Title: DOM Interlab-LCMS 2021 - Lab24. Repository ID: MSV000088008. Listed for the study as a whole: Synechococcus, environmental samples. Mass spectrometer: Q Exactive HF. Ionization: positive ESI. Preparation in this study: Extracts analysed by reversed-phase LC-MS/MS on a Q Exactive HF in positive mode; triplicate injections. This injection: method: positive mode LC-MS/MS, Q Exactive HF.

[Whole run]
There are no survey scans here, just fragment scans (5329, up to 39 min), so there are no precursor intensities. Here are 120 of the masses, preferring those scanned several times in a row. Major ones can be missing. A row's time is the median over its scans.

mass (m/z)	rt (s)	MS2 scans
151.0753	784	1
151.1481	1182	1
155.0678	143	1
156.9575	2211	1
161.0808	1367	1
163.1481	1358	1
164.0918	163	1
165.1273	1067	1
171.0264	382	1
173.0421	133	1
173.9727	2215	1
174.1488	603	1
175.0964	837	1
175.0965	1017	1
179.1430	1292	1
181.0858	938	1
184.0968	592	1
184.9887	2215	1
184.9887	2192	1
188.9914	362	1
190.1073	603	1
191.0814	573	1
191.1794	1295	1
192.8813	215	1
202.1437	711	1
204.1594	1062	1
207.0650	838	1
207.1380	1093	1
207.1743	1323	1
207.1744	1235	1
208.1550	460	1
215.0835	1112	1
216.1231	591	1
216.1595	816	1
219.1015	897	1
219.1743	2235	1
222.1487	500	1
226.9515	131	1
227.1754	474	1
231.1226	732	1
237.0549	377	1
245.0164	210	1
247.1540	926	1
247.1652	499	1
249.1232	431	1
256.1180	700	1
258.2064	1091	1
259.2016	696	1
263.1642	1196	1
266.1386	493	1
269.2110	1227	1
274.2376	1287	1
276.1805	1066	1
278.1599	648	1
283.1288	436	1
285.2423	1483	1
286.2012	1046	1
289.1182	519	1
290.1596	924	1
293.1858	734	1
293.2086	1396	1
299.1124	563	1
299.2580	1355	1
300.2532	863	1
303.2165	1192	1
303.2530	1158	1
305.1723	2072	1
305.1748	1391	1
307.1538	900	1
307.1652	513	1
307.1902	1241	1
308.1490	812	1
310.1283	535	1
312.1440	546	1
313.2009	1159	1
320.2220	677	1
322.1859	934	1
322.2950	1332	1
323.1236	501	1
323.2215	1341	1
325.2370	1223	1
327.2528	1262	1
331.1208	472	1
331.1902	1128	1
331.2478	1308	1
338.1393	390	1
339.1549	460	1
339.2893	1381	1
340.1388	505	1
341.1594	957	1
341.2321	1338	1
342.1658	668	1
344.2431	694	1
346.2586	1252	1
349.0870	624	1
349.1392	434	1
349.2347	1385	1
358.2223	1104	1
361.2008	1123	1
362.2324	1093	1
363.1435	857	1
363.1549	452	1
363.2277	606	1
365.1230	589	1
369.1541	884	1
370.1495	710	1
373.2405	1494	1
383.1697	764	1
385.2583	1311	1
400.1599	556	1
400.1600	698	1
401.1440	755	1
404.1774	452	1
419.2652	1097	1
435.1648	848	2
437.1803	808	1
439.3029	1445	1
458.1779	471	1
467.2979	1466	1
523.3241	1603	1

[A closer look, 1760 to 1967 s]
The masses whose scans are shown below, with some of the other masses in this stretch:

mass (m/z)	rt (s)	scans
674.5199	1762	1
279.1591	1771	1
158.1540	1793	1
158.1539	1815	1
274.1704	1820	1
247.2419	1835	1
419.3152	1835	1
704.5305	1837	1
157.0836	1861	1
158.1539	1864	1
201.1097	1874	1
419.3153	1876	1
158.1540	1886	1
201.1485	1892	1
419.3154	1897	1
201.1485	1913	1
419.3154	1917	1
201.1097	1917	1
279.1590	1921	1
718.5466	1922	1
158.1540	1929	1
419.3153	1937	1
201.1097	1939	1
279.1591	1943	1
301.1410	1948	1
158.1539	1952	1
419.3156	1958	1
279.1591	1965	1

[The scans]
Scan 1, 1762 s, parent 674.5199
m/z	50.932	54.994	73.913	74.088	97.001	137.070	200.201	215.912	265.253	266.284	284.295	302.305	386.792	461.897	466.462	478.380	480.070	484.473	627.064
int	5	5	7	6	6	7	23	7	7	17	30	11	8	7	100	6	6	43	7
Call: C37H72NO9+; most likely C37H71NO9 as [M+H]+. No structure assigned. Class: Sphingolipids.
Peaks:
200.201 = C12H26NO+
265.253 = C18H33O+
266.284 = C18H36N+
284.295 = C18H38NO+
466.462 = C30H60NO2+
484.473 = C30H62NO3+

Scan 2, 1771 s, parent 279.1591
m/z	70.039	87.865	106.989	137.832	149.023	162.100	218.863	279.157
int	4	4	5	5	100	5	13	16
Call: C16H23O4+; most likely C16H22O4 as [M+H]+. No structure assigned. Class: Benzene and substituted derivatives.
Structure candidates for C16H22O4 [M+H]+, most likely first:
Dibutyl phthalate, CCCCOC(=O)c1ccccc1C(=O)OCCCC (0.15)
Octyl hydrogen phthalate, CCCCCCCCOC(=O)c1ccccc1C(=O)O (0.06)
Diisobutyl phthalate, CC(C)COC(=O)c1ccccc1C(=O)OCC(C)C (0.05)
2-Methyl butyl propyl phthalate, CCCOC(=O)c1ccccc1C(=O)OCC(C)CC (0.03)
none of these (0.71)
Peaks:
149.023 = C8H5O3+
279.157 = C16H23O4+ (precursor)

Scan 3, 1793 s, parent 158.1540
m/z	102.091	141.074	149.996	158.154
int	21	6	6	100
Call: C9H20NO+; most likely C9H19NO as [M+H]+. No structure assigned.
Peaks:
102.091 = C5H12NO+ loss of C4H8
158.154 = C9H20NO+ (precursor)

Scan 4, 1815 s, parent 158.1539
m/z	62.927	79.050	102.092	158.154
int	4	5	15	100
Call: C9H20NO+; most likely C9H19NO as [M+H]+. No structure assigned.
Peaks:
102.092 = C5H12NO+ loss of C4H8
158.154 = C9H20NO+ (precursor)

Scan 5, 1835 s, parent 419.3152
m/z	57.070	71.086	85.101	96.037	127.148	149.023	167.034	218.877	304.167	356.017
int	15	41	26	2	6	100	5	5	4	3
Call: The ion is best explained as C26H43O4+.
Peaks:
57.070 = C4H9+
71.086 = C5H11+
85.101 = C6H13+
127.148 = C9H19+
149.023 = C8H5O3+
167.034 = C8H7O4+

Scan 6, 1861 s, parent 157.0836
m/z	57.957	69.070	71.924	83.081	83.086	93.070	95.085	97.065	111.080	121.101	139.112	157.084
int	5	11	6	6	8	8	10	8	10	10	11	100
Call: Best ion formula, uncertain: C6H14NaO3+. The call may need more than this one scan.

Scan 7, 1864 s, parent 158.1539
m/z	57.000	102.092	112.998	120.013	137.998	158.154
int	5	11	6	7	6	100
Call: C9H20NO+; most likely C9H19NO as [M+H]+. No structure assigned.

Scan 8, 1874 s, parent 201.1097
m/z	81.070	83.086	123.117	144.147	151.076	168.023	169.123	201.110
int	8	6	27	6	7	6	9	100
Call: No formula scored well. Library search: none.

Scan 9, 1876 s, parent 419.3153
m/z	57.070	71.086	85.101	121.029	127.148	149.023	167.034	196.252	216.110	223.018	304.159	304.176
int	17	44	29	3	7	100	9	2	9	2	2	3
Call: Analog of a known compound (CC(CC(=O)OCC=CCO)C1CCC2C3CCC4CC(O)CCC4(C)C3CCC12C); mass difference -14.0157, -CH2. That gives C26H42O4 ([M+H]+). Suggests one CH2 fewer (demethylated form or lower homolog). The link is tentative.
Peaks:
57.070 = C4H9+
71.086 = C5H11+
85.101 = C6H13+
121.029 = C7H5O2+
127.148 = C9H19+
149.023 = C8H5O3+
167.034 = C8H7O4+

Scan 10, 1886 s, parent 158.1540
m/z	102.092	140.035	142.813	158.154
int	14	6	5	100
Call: C9H20NO+; most likely C9H19NO as [M+H]+. No structure assigned.
Peaks:
102.092 = C5H12NO+ loss of C4H8
158.154 = C9H20NO+ (precursor)

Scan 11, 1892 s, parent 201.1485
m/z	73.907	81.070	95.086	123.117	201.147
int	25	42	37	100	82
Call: C11H21O3+; most likely C11H20O3 as [M+H]+. No structure assigned.
Peaks:
81.070 = C6H9+
95.086 = C7H11+
123.117 = C9H15+ loss of C2H6O3
201.147 = C11H21O3+ (precursor)

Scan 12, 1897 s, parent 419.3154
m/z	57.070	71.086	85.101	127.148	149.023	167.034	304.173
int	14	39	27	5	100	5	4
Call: Precursor ion composition C26H43O4+; no structure assigned.
Peaks:
57.070 = C4H9+
71.086 = C5H11+
85.101 = C6H13+
127.148 = C9H19+
149.023 = C8H5O3+
167.034 = C8H7O4+

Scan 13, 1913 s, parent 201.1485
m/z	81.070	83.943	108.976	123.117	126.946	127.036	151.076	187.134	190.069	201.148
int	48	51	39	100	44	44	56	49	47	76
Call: Best ion formula, uncertain: C11H21O3+.

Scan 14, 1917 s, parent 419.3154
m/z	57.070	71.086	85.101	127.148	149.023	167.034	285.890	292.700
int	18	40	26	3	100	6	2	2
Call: Level 4: C26H43O4+.
Peaks:
57.070 = C4H9+
71.086 = C5H11+
85.101 = C6H13+
149.023 = C8H5O3+
167.034 = C8H7O4+

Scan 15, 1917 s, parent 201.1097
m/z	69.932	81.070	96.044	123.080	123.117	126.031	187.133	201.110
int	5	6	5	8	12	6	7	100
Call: Best ion formula, uncertain: C8H18NaO4+. This scan alone may not settle the call.

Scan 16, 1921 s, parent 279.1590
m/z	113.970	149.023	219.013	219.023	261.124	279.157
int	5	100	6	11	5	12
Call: C16H23O4+; most likely C16H22O4 as [M+H]+. No structure assigned. Class: Benzene and substituted derivatives.
Structure candidates for C16H22O4 [M+H]+, most likely first:
Dibutyl phthalate, CCCCOC(=O)c1ccccc1C(=O)OCCCC (0.26)
Octyl hydrogen phthalate, CCCCCCCCOC(=O)c1ccccc1C(=O)O (0.05)
Diisobutyl phthalate, CC(C)COC(=O)c1ccccc1C(=O)OCC(C)C (0.04)
none of these (0.65)
Peaks:
149.023 = C8H5O3+
279.157 = C16H23O4+ (precursor)

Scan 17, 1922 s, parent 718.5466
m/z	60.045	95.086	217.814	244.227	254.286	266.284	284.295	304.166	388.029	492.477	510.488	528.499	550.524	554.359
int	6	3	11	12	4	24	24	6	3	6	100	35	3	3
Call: C39H76NO10+; most likely C39H75NO10 as [M+H]+. No structure assigned. Class: Sphingolipids.
Structure candidates for C39H75NO10 [M+H]+, most likely first:
CCCCCCCCCCCCCCCC(O)C(COC1OC(C(=O)OC)C(O)C(O)C1O)NC(=O)C(O)CCCCCCCCCCCC (0.16)
none of these (0.84)
Peaks:
60.045 = C2H6NO+
244.227 = C14H30NO2+
266.284 = C18H36N+
284.295 = C18H38NO+
492.477 = C32H62NO2+
510.488 = C32H64NO3+
528.499 = C32H66NO4+

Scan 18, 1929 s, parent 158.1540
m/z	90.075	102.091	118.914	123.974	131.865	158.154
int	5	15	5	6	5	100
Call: C9H20NO+; most likely C9H19NO as [M+H]+. No structure assigned.

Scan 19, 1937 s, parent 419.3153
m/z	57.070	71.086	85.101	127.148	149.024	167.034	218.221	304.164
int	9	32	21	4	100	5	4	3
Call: The ion is best explained as C26H43O4+.
Peaks:
57.070 = C4H9+
71.086 = C5H11+
85.101 = C6H13+
127.148 = C9H19+
149.024 = C8H5O3+
167.034 = C8H7O4+

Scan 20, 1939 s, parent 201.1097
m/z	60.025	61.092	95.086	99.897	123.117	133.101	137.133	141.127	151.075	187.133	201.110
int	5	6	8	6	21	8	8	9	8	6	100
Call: Best ion formula, uncertain: C8H18NaO4+. This scan alone may not settle the call.

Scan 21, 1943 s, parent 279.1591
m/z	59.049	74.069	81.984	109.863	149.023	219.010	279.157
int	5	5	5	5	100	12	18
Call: C16H23O4+; most likely C16H22O4 as [M+H]+. No structure assigned. Class: Benzene and substituted derivatives.
Structure candidates for C16H22O4 [M+H]+, most likely first:
Dibutyl phthalate, CCCCOC(=O)c1ccccc1C(=O)OCCCC (0.15)
Octyl hydrogen phthalate, CCCCCCCCOC(=O)c1ccccc1C(=O)O (0.06)
Diisobutyl phthalate, CC(C)COC(=O)c1ccccc1C(=O)OCC(C)C (0.05)
none of these (0.74)
Peaks:
59.049 = C3H7O+
149.023 = C8H5O3+
279.157 = C16H23O4+ (precursor)

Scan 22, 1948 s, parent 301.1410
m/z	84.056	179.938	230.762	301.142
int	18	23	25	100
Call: Ion formula C16H22NaO4+; adduct and structure open. Another ion of the same compound would help confirm this.

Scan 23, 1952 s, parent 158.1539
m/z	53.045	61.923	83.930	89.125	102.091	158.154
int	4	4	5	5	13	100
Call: C9H20NO+; most likely C9H19NO as [M+H]+. No structure assigned.

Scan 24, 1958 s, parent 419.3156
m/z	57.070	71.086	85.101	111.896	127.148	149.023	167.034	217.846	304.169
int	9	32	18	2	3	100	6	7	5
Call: Candidate ion formulas, none certain: C26H43O4+, score 0.78. Top candidate: [M+H]+ of C26H42O4. Under C26H43O4+: fragments: 167.034 C8H7O4+, 149.023 C8H5O3+, 85.101 C6H13+, 71.086 C5H11+, 57.070 C4H9+. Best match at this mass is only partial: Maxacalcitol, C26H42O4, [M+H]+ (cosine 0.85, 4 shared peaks). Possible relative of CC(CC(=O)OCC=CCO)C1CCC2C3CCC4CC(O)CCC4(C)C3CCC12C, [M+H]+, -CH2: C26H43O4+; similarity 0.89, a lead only.

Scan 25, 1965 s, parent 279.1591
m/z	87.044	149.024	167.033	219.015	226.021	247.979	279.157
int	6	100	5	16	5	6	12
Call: C16H23O4+; most likely C16H22O4 as [M+H]+. No structure assigned. Class: Benzene and substituted derivatives.
Structure candidates for C16H22O4 [M+H]+, most likely first:
Dibutyl phthalate, CCCCOC(=O)c1ccccc1C(=O)OCCCC (0.26)
Diisobutyl phthalate, CC(C)COC(=O)c1ccccc1C(=O)OCC(C)C (0.07)
Octyl hydrogen phthalate, CCCCCCCCOC(=O)c1ccccc1C(=O)O (0.05)
none of these (0.62)
Peaks:
87.044 = C4H7O2+
149.024 = C8H5O3+
167.033 = C8H7O4+
279.157 = C16H23O4+ (precursor)

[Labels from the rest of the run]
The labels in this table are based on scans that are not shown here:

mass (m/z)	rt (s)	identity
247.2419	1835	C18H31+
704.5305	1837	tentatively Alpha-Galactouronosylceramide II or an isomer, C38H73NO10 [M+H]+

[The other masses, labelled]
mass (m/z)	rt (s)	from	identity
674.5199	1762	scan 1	probably C37H71NO9 [M+H]+
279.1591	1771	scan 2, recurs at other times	probably C16H22O4 [M+H]+ (perhaps background, or a peak's tail)
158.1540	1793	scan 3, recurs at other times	probably C9H19NO [M+H]+ (perhaps background, or a peak's tail)
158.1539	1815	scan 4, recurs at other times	probably C9H19NO [M+H]+ (perhaps background, or a peak's tail)
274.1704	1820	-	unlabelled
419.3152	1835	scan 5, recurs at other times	C26H43O4+ (perhaps background, or a peak's tail)
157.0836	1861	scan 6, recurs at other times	tentatively C6H14NaO3+ (perhaps background, or a peak's tail)
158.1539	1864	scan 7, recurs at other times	probably C9H19NO [M+H]+ (perhaps background, or a peak's tail)
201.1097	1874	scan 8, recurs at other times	unlabelled (perhaps background, or a peak's tail)
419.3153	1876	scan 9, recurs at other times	probably C26H42O4 [M+H]+ (perhaps background, or a peak's tail)
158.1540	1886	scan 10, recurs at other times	probably C9H19NO [M+H]+ (perhaps background, or a peak's tail)
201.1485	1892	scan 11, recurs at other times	probably C11H20O3 [M+H]+ (perhaps background, or a peak's tail)
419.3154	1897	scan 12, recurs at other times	C26H43O4+ (perhaps background, or a peak's tail)
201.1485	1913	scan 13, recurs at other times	tentatively C11H21O3+ (perhaps background, or a peak's tail)
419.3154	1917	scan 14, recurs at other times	C26H43O4+ (perhaps background, or a peak's tail)
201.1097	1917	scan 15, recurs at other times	tentatively C8H18NaO4+ (perhaps background, or a peak's tail)
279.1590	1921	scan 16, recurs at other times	probably C16H22O4 [M+H]+ (perhaps background, or a peak's tail)
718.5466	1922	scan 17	probably C39H75NO10 [M+H]+
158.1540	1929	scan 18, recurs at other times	probably C9H19NO [M+H]+ (perhaps background, or a peak's tail)
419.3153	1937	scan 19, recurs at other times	C26H43O4+ (perhaps background, or a peak's tail)
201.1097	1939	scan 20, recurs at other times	tentatively C8H18NaO4+ (perhaps background, or a peak's tail)
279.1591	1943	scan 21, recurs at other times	probably C16H22O4 [M+H]+ (perhaps background, or a peak's tail)
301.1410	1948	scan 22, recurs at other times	probably C16H22NaO4+ (perhaps background, or a peak's tail)
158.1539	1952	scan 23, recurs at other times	probably C9H19NO [M+H]+ (perhaps background, or a peak's tail)
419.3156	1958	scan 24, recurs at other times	unlabelled (perhaps background, or a peak's tail)
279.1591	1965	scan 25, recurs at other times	probably C16H22O4 [M+H]+ (perhaps background, or a peak's tail)